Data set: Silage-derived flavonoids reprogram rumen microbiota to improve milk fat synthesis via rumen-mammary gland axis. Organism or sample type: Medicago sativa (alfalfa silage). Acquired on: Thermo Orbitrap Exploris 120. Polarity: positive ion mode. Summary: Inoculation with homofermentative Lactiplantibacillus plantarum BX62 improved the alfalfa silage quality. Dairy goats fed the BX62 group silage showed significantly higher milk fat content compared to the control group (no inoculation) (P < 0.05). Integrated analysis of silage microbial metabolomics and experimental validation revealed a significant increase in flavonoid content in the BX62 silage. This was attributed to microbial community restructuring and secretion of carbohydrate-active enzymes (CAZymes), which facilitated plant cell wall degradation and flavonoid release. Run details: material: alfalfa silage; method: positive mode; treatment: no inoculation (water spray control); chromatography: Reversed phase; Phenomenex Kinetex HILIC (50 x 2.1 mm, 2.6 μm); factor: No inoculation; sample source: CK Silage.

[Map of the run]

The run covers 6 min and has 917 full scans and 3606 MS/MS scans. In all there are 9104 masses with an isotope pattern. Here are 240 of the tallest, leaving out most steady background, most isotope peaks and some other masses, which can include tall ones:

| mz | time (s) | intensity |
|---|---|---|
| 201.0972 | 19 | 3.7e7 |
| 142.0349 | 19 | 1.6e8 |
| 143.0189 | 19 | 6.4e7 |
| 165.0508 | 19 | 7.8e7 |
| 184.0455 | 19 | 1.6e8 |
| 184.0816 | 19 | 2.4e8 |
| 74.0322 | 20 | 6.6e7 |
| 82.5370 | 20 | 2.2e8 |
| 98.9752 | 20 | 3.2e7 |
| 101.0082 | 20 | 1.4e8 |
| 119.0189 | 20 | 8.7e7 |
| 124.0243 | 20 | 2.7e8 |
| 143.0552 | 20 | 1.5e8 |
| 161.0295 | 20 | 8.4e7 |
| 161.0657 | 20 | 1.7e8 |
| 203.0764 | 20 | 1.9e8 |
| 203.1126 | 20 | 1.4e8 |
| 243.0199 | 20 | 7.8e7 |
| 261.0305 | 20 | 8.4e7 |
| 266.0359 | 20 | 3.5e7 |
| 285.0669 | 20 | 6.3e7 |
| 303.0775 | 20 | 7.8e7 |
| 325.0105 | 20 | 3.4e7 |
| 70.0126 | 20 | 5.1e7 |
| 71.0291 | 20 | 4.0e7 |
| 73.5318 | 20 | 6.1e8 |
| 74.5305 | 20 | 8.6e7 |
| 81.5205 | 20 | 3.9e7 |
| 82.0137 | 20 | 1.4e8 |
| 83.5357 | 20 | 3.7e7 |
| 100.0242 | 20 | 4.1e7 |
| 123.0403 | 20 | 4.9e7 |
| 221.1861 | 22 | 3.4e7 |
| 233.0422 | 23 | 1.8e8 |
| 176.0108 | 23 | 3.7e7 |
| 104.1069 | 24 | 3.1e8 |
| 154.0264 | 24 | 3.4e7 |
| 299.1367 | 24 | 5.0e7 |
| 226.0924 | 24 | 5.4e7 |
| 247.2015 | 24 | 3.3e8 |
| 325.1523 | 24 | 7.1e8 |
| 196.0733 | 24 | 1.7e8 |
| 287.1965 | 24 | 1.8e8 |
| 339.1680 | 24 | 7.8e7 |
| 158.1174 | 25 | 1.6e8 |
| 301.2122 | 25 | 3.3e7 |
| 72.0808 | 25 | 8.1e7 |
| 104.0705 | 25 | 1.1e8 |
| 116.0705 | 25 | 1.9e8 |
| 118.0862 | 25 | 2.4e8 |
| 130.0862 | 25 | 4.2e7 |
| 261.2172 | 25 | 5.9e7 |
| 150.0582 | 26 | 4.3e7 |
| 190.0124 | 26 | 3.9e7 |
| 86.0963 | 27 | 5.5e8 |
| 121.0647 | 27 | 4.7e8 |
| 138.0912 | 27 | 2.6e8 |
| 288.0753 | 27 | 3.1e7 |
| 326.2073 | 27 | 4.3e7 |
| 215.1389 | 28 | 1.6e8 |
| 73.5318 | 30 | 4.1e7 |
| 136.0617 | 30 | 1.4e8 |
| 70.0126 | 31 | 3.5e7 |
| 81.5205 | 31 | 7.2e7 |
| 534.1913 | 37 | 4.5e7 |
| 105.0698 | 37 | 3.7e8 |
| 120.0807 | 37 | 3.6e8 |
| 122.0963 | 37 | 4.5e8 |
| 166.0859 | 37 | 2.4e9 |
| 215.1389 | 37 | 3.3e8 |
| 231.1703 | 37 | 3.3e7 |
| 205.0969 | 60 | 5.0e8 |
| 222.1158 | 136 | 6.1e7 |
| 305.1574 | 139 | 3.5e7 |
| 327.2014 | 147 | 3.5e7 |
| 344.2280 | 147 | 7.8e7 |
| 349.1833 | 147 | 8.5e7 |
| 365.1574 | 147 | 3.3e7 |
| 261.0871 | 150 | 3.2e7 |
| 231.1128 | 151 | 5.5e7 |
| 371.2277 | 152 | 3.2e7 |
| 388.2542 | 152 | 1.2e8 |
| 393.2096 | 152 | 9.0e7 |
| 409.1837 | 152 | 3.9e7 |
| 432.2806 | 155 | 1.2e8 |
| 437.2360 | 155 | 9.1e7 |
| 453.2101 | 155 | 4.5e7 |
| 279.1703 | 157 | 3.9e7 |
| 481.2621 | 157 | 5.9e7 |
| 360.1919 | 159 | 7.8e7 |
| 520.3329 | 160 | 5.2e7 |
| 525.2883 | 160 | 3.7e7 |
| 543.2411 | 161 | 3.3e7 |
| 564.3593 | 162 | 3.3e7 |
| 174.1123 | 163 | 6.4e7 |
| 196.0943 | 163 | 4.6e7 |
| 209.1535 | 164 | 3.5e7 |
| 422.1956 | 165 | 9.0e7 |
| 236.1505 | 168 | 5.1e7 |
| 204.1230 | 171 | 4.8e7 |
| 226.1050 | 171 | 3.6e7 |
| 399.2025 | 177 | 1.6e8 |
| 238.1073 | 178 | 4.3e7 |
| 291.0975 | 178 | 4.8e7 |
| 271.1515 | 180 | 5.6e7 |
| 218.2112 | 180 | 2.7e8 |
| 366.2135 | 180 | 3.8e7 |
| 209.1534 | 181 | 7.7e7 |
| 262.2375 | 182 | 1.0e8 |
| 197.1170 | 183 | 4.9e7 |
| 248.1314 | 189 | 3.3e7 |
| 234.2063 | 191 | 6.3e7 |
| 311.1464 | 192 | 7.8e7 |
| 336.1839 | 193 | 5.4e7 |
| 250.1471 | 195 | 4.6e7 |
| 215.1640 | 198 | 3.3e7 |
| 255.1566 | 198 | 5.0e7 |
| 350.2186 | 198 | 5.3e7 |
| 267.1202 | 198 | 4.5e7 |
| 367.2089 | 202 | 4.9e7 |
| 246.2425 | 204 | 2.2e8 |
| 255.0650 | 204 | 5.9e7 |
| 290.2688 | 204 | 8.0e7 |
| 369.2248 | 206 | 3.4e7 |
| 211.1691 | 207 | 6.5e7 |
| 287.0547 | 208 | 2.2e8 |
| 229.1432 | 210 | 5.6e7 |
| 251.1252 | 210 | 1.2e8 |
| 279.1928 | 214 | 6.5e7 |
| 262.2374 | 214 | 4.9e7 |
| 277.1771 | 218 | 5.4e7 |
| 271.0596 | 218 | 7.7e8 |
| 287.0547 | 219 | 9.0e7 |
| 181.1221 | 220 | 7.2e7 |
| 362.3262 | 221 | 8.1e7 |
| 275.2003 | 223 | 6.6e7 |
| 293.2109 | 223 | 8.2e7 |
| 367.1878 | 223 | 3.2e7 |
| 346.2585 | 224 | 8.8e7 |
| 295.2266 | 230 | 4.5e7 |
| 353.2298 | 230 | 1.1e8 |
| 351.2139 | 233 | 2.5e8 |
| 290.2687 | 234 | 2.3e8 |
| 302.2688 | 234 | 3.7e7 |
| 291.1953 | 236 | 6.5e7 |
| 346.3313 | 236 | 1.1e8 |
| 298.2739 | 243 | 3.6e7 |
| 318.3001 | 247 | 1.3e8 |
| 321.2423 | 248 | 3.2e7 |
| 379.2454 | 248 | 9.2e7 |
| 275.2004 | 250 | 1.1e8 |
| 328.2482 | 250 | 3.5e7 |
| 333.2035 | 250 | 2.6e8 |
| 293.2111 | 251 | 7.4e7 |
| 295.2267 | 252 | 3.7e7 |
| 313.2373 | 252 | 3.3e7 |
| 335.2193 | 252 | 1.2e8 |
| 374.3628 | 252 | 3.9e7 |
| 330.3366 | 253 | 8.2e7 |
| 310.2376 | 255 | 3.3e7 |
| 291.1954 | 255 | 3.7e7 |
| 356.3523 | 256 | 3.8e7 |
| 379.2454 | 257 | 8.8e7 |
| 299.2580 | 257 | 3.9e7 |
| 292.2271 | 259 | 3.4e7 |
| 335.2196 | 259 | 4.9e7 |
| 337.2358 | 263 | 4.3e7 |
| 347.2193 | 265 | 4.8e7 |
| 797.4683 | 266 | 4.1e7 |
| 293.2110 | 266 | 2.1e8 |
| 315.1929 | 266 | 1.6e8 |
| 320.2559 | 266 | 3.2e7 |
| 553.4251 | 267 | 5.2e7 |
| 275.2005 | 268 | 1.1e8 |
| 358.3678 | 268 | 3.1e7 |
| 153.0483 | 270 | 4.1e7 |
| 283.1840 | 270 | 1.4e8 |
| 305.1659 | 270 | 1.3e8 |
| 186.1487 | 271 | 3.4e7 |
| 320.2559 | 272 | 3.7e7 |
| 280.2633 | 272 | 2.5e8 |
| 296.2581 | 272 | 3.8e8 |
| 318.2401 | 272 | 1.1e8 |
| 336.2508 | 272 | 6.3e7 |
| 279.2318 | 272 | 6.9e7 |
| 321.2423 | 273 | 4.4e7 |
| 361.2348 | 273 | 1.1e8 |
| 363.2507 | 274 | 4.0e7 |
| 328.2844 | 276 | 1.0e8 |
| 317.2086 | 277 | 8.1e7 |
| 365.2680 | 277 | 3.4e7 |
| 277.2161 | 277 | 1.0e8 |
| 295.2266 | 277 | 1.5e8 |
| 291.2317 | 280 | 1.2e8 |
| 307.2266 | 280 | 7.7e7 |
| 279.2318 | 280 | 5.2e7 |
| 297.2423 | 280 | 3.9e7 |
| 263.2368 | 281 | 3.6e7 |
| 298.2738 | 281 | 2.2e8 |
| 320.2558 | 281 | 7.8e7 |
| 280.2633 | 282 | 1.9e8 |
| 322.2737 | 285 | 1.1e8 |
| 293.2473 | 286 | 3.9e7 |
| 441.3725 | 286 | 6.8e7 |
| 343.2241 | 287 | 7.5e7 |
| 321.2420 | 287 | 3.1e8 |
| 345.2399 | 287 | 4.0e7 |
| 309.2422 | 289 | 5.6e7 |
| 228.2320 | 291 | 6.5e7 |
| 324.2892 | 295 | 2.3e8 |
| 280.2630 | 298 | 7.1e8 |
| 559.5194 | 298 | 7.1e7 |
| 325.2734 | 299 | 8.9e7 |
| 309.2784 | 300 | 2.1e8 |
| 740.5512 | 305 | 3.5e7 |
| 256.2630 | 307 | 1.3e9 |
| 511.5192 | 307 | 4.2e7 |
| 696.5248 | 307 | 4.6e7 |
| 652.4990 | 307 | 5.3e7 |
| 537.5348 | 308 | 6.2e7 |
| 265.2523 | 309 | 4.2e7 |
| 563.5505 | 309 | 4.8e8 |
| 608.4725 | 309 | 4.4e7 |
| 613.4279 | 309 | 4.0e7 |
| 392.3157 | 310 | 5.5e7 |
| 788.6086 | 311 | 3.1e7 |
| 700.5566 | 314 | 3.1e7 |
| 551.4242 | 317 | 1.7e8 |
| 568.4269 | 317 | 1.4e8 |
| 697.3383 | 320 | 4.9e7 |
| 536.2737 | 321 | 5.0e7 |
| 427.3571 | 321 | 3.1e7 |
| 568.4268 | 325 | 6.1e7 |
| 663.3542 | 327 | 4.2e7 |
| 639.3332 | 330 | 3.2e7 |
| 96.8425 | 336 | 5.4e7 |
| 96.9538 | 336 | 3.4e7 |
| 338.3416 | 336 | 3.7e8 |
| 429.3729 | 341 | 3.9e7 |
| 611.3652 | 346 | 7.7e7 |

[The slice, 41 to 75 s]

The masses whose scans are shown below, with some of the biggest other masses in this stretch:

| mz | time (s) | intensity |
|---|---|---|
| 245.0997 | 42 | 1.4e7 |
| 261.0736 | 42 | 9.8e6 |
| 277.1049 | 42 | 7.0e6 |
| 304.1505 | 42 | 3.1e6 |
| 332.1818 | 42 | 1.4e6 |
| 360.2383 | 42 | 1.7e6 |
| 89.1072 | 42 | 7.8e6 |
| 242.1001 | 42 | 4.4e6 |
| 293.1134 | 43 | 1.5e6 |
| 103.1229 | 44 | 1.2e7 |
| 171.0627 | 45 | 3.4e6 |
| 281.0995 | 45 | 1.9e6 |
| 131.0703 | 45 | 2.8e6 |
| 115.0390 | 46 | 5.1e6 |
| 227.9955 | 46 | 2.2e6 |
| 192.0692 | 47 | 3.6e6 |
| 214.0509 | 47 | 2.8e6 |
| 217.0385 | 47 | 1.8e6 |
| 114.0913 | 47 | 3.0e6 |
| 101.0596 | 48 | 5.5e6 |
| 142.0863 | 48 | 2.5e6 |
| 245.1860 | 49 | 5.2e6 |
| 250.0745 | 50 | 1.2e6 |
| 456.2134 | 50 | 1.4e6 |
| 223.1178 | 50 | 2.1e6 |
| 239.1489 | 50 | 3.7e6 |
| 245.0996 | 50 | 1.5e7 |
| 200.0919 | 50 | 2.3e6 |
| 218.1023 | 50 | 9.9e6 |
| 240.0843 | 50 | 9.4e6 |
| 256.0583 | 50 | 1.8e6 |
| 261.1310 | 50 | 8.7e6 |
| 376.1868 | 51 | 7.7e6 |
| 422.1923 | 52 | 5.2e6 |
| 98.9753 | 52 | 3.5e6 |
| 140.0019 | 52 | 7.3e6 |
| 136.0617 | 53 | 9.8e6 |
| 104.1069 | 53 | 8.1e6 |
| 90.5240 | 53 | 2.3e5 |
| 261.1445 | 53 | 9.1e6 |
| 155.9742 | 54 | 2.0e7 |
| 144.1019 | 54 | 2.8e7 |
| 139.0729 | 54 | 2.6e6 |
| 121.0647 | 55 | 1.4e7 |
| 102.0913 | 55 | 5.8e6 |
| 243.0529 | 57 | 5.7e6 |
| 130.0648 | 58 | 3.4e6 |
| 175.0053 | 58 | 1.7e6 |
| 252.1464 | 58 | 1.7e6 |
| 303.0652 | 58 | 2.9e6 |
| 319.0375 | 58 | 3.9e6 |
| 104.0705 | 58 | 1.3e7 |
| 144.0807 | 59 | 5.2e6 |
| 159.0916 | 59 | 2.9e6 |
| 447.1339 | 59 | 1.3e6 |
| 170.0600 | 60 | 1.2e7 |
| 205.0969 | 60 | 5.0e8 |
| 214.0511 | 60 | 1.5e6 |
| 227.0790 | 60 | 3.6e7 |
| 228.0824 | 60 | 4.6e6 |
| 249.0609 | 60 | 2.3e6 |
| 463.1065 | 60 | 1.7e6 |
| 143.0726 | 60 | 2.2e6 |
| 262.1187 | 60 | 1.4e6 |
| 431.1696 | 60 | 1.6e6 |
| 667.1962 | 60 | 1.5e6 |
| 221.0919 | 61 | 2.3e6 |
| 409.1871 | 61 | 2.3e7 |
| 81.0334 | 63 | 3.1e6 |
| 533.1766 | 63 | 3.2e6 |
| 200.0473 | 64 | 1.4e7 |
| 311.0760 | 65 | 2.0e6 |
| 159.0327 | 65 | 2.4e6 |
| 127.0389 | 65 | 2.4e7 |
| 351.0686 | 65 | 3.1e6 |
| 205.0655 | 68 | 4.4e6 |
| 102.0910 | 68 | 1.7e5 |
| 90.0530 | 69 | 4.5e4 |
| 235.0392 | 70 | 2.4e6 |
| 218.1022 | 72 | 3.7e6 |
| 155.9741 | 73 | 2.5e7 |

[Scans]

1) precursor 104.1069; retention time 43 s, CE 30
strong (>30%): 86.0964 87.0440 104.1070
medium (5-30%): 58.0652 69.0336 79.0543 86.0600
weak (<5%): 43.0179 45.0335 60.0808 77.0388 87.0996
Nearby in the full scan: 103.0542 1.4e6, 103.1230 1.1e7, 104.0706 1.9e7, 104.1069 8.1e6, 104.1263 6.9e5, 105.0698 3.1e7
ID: The ion is C5H14NO+. The spectrum may be mixed.

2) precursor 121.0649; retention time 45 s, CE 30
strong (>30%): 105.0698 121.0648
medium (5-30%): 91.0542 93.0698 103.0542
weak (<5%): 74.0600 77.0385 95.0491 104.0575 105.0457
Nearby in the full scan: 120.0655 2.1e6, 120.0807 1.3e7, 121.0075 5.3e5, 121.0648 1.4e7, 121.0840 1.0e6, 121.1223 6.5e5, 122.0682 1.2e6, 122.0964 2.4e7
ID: The ion is C8H9O+.

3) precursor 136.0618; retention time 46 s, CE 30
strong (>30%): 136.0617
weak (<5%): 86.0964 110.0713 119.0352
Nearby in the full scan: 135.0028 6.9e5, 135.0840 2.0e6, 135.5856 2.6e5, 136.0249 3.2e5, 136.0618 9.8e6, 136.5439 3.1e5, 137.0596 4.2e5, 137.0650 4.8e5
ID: Ion formula probably C5H6N5+.

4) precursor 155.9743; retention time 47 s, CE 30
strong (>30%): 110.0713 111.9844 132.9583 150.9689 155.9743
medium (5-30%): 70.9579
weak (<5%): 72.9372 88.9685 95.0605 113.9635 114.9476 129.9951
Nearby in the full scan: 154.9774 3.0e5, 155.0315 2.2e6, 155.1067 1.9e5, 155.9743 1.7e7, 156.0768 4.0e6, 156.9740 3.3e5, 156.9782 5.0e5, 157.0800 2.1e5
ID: Reads as inorganic or metal-containing ion.

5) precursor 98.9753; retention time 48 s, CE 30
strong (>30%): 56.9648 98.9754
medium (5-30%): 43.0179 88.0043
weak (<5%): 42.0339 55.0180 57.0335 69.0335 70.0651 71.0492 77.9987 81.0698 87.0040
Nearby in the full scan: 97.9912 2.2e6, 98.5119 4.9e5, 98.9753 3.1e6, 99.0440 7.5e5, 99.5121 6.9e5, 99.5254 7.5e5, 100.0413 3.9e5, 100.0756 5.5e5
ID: Losses from the precursor: C2H2O to 56.9648. The spectrum may be mixed.

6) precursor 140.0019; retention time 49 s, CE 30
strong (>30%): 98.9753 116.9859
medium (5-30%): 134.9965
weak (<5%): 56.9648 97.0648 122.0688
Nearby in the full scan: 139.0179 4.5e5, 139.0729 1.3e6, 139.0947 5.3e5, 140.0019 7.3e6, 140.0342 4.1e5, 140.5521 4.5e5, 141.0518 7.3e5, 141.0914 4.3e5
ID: Reads as inorganic or metal-containing ion.

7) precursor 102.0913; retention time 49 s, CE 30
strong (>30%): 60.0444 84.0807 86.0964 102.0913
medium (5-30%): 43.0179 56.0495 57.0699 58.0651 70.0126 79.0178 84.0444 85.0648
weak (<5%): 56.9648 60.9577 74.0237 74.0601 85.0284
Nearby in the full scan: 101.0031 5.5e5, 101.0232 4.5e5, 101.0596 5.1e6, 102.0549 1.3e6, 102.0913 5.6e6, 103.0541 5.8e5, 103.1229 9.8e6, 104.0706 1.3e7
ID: The ion is C5H12NO+.
Annotated peaks: 43.0179: C2H3O+ loss of C3H9N; 56.0495: C3H6N+ loss of C2H6O; 57.0699: C4H9+ loss of CH3NO; 58.0651: C3H8N+ loss of C2H4O; 60.0444: C2H6NO+ loss of C3H6; 74.0601: C3H8NO+ loss of C2H4; 84.0807: C5H10N+ loss of H2O; 85.0648: C5H9O+ loss of NH3; 102.0913: precursor

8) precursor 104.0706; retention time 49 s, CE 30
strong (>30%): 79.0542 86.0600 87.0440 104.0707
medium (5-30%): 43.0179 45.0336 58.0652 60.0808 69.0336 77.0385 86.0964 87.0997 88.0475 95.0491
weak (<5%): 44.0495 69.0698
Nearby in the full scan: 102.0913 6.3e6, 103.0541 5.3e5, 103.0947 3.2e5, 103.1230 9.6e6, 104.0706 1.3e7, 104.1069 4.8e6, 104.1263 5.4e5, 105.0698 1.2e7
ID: [M+H]+ of C4H9NO2, probably gamma-Aminobutyric acid, NCCCC(=O)O. Class: Carboxylic acids and derivatives.
Annotated peaks: 43.0179: C2H3O+ loss of C2H7NO; 45.0336: C2H5O+ loss of C2H5NO; 58.0652: C3H8N+ loss of CH2O2; 60.0808: C3H10N+ loss of CO2; 69.0336: C4H5O+ loss of H2O + NH3; 86.0600: C4H8NO+ loss of H2O; 87.0440: C4H7O2+ loss of NH3; 104.0707: precursor
Chance of each structure for C4H9NO2 [M+H]+: gamma-Aminobutyric acid, NCCCC(=O)O: 0.80; not listed: 0.20

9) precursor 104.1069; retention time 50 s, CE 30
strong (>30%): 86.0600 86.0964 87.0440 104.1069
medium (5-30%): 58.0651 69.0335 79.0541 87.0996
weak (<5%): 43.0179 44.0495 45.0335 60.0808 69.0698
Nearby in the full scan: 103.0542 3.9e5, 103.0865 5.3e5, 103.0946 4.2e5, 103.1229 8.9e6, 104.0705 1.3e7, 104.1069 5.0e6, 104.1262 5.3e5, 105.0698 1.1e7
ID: The ion is C5H14NO+. The spectrum may be mixed.

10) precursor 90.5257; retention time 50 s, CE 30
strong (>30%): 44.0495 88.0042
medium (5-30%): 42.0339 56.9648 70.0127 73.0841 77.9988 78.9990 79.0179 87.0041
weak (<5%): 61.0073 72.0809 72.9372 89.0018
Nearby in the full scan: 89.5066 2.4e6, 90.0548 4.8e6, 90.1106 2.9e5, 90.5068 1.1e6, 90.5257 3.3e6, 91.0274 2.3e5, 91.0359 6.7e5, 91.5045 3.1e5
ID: Unknown. The spectrum may be mixed.

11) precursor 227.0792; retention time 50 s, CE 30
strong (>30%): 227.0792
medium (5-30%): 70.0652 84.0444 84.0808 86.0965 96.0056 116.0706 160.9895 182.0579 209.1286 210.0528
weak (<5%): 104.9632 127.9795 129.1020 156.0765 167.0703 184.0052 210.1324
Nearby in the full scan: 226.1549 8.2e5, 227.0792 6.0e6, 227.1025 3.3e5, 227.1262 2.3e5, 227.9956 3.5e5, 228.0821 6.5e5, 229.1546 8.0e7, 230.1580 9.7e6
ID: [M+Na]+ of C11H12N2O2; a weak lead is Tryptophan, NC(Cc1c[nH]c2ccccc12)C(=O)O or something close to it.
Annotated peaks: 70.0652: C4H8N+; 84.0444: C4H6NO+; 84.0808: C5H10N+; 96.0056: C2H3NNaO2+; 116.0706: C5H10NO2+; 167.0703: C10H10NNa+•; 182.0579: C10H9NNaO+ loss of CH3NO; 210.0528: C11H9NNaO2+ loss of NH3; 227.0792: precursor
Chance of each structure for C11H12N2O2 [M+Na]+: Tryptophan, NC(Cc1c[nH]c2ccccc12)C(=O)O: 0.34; Isotryptophan, NC(Cc1cc2ccccc2[nH]1)C(=O)O: 0.03; not listed: 0.63

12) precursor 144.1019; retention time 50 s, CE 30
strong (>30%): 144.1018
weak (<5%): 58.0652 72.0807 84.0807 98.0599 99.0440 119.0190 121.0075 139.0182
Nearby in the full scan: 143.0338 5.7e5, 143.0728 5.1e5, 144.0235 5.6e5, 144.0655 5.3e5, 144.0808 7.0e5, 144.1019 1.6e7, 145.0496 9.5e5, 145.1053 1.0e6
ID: The ion is C7H14NO2+.
Annotated peaks: 58.0652: C3H8N+ loss of C4H6O2; 72.0807: C4H10N+ loss of C3H4O2; 84.0807: C5H10N+ loss of C2H4O2; 98.0599: C5H8NO+ loss of C2H6O; 99.0440: C5H7O2+ loss of C2H7N; 144.1018: precursor

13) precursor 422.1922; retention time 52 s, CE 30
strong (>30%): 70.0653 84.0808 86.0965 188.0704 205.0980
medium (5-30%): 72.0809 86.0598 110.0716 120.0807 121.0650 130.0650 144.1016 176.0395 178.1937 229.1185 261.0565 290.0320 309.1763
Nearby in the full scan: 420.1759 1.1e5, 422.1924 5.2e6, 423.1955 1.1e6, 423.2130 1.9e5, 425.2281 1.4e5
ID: Low-mass fragments fit 144.1016 C7H14NO2+, 130.0650 C9H8N+, 121.0650 C8H9O+, 120.0807 C8H10N+, 110.0716 C5H8N3+, 86.0965 C5H12N+, 86.0598 C4H8NO+, 84.0808 C5H10N+, 72.0809 C4H10N+, 70.0653 C4H8N+.

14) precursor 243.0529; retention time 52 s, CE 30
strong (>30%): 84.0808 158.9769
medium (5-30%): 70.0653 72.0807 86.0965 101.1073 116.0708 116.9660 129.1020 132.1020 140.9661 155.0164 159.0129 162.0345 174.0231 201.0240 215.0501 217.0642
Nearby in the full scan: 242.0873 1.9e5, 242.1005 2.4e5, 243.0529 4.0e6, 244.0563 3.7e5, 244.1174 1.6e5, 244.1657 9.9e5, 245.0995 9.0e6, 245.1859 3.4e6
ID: Elutes with scan 11, and together they fit one molecule, C11H12N2O2, as [M+Na]+ there and [M+K]+ here. The ion is then C11H12KN2O2+.

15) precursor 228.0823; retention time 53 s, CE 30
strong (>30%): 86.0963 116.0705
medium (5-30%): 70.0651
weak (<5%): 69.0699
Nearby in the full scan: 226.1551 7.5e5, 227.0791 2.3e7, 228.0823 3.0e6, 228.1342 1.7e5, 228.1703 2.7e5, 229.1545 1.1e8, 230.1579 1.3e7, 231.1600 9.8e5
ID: [M+Na]+ of C11H12N2O2; a weak lead is Tryptophan, NC(Cc1c[nH]c2ccccc12)C(=O)O or something close to it. What was isolated is the M+1 isotope of that ion.

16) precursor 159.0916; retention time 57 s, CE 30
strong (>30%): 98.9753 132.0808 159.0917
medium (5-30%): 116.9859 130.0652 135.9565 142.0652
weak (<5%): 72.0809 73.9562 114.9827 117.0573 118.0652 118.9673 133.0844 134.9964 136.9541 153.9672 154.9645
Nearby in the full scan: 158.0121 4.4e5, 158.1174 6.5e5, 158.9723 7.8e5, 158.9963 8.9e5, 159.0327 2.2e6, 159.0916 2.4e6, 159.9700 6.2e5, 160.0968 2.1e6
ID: Losses from the precursor: HCN to 132.0808. Low-mass fragments fit 142.0652 C10H8N+, 132.0808 C9H10N+, 130.0652 C9H8N+. The spectrum may be mixed.

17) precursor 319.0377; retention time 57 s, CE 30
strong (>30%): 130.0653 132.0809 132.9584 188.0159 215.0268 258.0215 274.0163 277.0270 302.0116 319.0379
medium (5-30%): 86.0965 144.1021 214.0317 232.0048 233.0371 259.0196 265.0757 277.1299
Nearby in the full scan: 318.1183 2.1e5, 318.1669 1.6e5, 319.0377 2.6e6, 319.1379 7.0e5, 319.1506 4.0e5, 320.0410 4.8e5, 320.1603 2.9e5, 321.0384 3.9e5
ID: Candidate ion formulas, none certain: C14H11N2O5S+ 0.56. The first would be C14H10N2O5S as [M+H]+. If C14H11N2O5S+: assigned ions: 302.0116 C14H8NO5S+, 277.0270 C12H9N2O4S+, 274.0163 C13H8NO4S+, 258.0215 C13H8NO3S+, 233.0371 C11H9N2O2S+, 215.0268 C11H7N2OS+, 214.0317 C12H8NOS+, 188.0159 C10H6NOS+, 132.9584 C3HO4S+, 130.0653 C9H8N+. Losses from the precursor: NH3 to 302.0116, C2H2O to 277.0270, CH3NO to 274.0163, C3H2O3 to 233.0371.

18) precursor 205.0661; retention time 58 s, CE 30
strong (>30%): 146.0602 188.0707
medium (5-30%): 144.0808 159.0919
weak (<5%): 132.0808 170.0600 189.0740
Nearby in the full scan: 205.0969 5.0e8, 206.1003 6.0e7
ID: Low-mass fragments fit 159.0919 C10H11N2+, 144.0808 C10H10N+. The spectrum may be mixed.

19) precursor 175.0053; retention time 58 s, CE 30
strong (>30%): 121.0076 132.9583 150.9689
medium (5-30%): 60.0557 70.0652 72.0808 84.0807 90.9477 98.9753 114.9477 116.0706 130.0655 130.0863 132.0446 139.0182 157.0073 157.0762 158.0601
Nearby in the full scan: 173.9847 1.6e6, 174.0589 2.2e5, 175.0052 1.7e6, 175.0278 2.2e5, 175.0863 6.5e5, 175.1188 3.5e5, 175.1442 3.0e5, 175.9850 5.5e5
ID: Reads as inorganic or metal-containing ion. The spectrum may be mixed.

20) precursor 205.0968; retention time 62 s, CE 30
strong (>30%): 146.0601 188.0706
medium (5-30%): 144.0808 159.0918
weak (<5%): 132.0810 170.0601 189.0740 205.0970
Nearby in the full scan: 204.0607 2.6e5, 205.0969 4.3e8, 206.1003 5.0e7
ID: Elutes with scan 11, and the two masses fit one molecule, C11H12N2O2, as [M+Na]+ there and [M+H]+ here. Neutral formula C11H12N2O2 ([M+H]+); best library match Tryptophan, SMILES NC(Cc1c[nH]c2ccccc12)C(=O)O. Could also be O=C(O)CNCc1c[nH]c2ccccc12. Belongs to Organoheterocyclic compounds / Indoles and derivatives.
Annotated peaks: 132.0810: C9H10N+ loss of C2H3NO2; 144.0808: C10H10N+ loss of CH3NO2; 146.0601: C9H8NO+ loss of C2H5NO; 159.0918: C10H11N2+ loss of CH2O2; 170.0601: C11H8NO+ loss of H2O + NH3; 188.0706: C11H10NO2+ loss of NH3; 205.0970: precursor

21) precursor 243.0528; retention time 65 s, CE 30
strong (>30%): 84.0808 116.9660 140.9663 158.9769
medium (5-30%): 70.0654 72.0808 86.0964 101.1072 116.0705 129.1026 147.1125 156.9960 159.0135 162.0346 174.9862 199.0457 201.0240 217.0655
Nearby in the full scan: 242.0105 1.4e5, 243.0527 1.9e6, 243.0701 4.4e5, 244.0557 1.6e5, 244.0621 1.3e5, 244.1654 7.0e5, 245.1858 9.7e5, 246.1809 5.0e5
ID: Comes out with scan 20, and the two masses fit one molecule, C11H12N2O2, as [M+H]+ there and [M+K]+ here. So this ion is probably C11H12KN2O2+.

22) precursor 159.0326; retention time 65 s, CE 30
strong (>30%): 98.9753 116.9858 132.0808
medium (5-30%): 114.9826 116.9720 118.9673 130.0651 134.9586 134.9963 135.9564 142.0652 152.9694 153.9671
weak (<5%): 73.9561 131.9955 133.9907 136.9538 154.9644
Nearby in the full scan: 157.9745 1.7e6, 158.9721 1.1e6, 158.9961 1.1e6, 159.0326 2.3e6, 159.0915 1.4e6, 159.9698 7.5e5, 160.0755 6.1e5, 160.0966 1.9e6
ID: Reads as inorganic or metal-containing ion. This scan alone may not settle the call. The spectrum may be mixed.

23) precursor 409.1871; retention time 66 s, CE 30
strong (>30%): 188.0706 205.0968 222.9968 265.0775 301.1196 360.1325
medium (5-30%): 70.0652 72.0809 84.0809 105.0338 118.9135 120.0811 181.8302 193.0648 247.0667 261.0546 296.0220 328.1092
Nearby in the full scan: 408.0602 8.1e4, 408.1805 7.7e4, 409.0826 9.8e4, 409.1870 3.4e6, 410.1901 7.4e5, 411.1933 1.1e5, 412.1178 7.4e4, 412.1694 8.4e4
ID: Comes out with scan 20, and together they fit one molecule, C11H12N2O2, as [M+H]+ there and [2M+H]+ here. So this ion is probably C22H25N4O4+.

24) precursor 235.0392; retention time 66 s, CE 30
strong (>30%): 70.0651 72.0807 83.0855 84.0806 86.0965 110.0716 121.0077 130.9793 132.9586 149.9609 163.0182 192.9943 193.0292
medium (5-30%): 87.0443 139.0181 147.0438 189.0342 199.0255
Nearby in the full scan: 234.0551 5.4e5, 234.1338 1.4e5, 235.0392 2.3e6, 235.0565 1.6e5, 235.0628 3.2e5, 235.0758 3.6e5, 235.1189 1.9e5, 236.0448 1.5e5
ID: Losses from the precursor: C2H2O to 193.0292, CH2O2 to 189.0342. Low-mass fragments fit 87.0443 C4H7O2+, 84.0806 C5H10N+, 83.0855 C6H11+, 72.0807 C4H10N+, 70.0651 C4H8N+.

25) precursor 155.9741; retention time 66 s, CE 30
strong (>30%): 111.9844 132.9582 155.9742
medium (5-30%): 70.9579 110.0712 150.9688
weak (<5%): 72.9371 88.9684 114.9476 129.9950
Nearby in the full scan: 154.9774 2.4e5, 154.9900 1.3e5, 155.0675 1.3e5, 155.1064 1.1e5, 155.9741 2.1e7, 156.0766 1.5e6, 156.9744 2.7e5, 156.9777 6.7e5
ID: Reads as inorganic or metal-containing ion.

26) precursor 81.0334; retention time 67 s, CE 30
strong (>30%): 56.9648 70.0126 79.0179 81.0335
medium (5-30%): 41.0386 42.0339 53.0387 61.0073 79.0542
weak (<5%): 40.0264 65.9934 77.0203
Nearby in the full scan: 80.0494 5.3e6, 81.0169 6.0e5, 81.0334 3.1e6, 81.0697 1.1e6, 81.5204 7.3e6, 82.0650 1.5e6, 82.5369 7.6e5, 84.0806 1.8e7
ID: Likely formula C5H4O ([M+H]+, ion C5H5O+). The spectrum may be mixed.

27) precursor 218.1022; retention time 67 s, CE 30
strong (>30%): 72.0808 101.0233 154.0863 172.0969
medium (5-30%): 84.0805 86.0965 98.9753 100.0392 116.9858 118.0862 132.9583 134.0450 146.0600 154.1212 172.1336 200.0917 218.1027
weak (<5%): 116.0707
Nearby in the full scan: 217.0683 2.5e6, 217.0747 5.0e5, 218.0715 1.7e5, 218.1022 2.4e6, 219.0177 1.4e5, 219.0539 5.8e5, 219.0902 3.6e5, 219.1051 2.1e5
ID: [M+H]+ of C9H15NO5; best candidate, uncertain: 2-(3-carboxypropanoylamino)-3-methylbutanoic acid, CC(C)C(NC(=O)CCC(=O)O)C(=O)O. Class: Carboxylic acids and derivatives.
Annotated peaks: 72.0808: C4H10N+; 84.0805: C5H10N+; 86.0965: C5H12N+; 100.0392: C4H6NO2+; 101.0233: C4H5O3+; 116.0707: C5H10NO2+; 118.0862: C5H12NO2+; 134.0450: C4H8NO4+ loss of C5H8O; 146.0600: C9H8NO+; 154.0863: C8H12NO2+ loss of CH2O2 + H2O; 172.0969: C8H14NO3+ loss of CH2O2; 200.0917: C9H14NO4+ loss of H2O; 218.1027: precursor
Chance of each structure for C9H15NO5 [M+H]+: 2-(3-carboxypropanoylamino)-3-methylbutanoic acid, CC(C)C(NC(=O)CCC(=O)O)C(=O)O: 0.70; not listed: 0.30

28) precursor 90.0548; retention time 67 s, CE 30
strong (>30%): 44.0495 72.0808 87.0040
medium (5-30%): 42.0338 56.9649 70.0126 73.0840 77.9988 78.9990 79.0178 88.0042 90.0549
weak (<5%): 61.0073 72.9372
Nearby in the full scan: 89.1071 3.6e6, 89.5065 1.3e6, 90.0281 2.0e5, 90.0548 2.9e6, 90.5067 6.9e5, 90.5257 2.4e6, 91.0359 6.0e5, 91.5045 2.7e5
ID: The ion is C3H8NO2+. Much of the strong signal is not assigned to this ion. The spectrum may be mixed.

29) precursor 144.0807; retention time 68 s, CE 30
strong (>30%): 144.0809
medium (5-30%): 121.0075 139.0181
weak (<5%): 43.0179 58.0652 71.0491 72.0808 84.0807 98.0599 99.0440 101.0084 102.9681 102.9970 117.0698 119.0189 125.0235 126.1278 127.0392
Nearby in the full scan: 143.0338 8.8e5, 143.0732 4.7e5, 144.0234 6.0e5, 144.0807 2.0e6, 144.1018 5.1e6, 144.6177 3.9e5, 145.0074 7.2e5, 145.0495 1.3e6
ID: Ion formula probably C10H10N+. The call may need more than this one scan. The spectrum may be mixed.

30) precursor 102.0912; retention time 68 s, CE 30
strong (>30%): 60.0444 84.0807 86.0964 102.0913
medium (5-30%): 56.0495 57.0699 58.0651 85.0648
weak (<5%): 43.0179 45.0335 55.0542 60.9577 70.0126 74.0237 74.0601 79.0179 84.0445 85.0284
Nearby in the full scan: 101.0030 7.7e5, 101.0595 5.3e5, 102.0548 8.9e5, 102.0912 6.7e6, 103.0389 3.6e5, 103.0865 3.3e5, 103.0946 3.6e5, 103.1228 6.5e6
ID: The ion is C5H12NO+.
Annotated peaks: 43.0179: C2H3O+ loss of C3H9N; 56.0495: C3H6N+ loss of C2H6O; 57.0699: C4H9+ loss of CH3NO; 58.0651: C3H8N+ loss of C2H4O; 60.0444: C2H6NO+ loss of C3H6; 74.0601: C3H8NO+ loss of C2H4; 84.0807: C5H10N+ loss of H2O; 85.0648: C5H9O+ loss of NH3; 102.0913: precursor

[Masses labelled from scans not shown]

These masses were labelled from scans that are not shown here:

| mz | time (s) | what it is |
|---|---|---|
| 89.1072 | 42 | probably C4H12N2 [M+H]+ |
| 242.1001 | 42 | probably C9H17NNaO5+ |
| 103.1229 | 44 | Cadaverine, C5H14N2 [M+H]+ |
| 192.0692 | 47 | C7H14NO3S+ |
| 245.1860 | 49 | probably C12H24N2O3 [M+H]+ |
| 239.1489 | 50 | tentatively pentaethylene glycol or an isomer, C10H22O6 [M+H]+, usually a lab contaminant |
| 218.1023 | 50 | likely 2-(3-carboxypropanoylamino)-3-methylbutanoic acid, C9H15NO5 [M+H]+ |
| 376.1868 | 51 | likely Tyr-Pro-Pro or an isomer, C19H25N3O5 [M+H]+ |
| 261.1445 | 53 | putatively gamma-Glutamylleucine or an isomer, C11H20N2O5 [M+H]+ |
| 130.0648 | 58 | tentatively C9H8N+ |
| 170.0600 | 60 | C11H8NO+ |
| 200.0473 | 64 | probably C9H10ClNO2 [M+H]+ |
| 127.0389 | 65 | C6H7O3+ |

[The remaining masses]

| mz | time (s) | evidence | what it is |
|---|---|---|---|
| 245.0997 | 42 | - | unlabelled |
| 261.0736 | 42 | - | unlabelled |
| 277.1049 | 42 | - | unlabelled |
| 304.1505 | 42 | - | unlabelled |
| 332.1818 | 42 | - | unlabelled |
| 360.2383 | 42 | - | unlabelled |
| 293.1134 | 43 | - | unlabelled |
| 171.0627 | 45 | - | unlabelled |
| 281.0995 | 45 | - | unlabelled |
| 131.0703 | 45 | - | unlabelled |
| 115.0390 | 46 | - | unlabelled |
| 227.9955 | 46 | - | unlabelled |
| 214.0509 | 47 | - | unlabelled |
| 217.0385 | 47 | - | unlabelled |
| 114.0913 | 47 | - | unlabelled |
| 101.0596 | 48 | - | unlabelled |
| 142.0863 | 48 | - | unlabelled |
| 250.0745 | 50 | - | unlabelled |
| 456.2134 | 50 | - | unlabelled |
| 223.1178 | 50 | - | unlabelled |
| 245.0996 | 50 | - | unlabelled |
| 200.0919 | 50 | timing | probably [M+H-H2O]+ of the molecule that gives 218.1023 (C9H15NO5) |
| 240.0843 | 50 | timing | probably [M+Na]+ of the molecule that gives 218.1023 (C9H15NO5) |
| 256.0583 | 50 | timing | probably [M+K]+ of the molecule that gives 218.1023 (C9H15NO5) |
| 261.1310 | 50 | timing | probably [M+Na]+ of the molecule that gives 239.1489 (tentatively pentaethylene glycol or an isomer), usually a lab contaminant |
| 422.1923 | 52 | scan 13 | unlabelled |
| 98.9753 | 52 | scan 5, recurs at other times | unlabelled (perhaps background, or a peak's tail) |
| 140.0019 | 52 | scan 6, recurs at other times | probably an inorganic or metal-containing ion (perhaps background, or a peak's tail) |
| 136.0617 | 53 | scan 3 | tentatively C5H6N5+ |
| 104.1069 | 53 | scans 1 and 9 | probably C5H14NO+ (the spectrum may be mixed) |
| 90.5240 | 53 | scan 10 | unlabelled |
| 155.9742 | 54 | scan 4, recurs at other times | probably an inorganic or metal-containing ion (perhaps background, or a peak's tail) |
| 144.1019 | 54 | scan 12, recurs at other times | C7H14NO2+ (perhaps background, or a peak's tail) |
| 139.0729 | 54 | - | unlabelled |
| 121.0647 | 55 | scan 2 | probably C8H9O+ |
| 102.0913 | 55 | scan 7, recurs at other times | C5H12NO+ (perhaps background, or a peak's tail) |
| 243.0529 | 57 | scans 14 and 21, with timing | probably [M+K]+ of the molecule that gives 205.0969 (putatively Tryptophan or an isomer) |
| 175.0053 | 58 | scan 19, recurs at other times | probably an inorganic or metal-containing ion (perhaps background, or a peak's tail) |
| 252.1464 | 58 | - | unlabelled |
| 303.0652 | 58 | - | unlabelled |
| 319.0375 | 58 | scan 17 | unlabelled |
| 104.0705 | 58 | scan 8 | likely gamma-Aminobutyric acid, C4H9NO2 [M+H]+ |
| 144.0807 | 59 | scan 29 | tentatively C10H10N+ (the spectrum may be mixed) |
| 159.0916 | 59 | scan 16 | unlabelled |
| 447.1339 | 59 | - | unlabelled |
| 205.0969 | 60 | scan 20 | putatively Tryptophan or an isomer, C11H12N2O2 [M+H]+ |
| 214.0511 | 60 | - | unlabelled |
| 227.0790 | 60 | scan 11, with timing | probably [M+Na]+ of the molecule that gives 205.0969 (putatively Tryptophan or an isomer) |
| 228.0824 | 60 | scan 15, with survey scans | probably an isotope peak of 227.0790 |
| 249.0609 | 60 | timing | probably [M+2Na-H]+ of the molecule that gives 205.0969 (putatively Tryptophan or an isomer) |
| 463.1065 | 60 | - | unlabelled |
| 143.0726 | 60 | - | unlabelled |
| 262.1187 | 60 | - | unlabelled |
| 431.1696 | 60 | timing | probably [2M+Na]+ of the molecule that gives 205.0969 (putatively Tryptophan or an isomer) |
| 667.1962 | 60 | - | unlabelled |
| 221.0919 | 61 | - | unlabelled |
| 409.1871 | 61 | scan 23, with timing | probably [2M+H]+ of the molecule that gives 205.0969 (putatively Tryptophan or an isomer) |
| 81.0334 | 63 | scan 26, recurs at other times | probably C5H4O [M+H]+ (the spectrum may be mixed) (perhaps background, or a peak's tail) |
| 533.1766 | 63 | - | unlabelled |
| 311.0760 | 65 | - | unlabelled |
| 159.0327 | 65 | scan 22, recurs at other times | probably an inorganic or metal-containing ion (perhaps background, or a peak's tail) |
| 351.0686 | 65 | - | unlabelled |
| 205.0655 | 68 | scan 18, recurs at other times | unlabelled (perhaps background, or a peak's tail) |
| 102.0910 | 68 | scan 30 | C5H12NO+ |
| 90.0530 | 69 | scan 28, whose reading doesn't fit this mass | unlabelled |
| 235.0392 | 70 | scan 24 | unlabelled |
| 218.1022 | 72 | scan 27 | tentatively 2-(3-carboxypropanoylamino)-3-methylbutanoic acid, C9H15NO5 [M+H]+ |
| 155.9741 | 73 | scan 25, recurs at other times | probably an inorganic or metal-containing ion (perhaps background, or a peak's tail) |

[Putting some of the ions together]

- At 50 s, 2 masses probably come from one molecule, tentatively pentaethylene glycol or an isomer (C10H22O6), usually a lab contaminant: 239.1489 [M+H]+ and 261.1310 [M+Na]+.
- At 50 s, 4 masses probably come from one molecule, likely 2-(3-carboxypropanoylamino)-3-methylbutanoic acid (C9H15NO5): 218.1023 [M+H]+, 240.0843 [M+Na]+, 256.0583 [M+K]+ and 200.0919 [M+H-H2O]+.
- At 60 s, 6 masses probably come from one molecule, putatively Tryptophan or an isomer (C11H12N2O2): 205.0969 [M+H]+, 227.0790 [M+Na]+, 243.0529 [M+K]+, 249.0609 [M+2Na-H]+, 409.1871 [2M+H]+ and 431.1696 [2M+Na]+.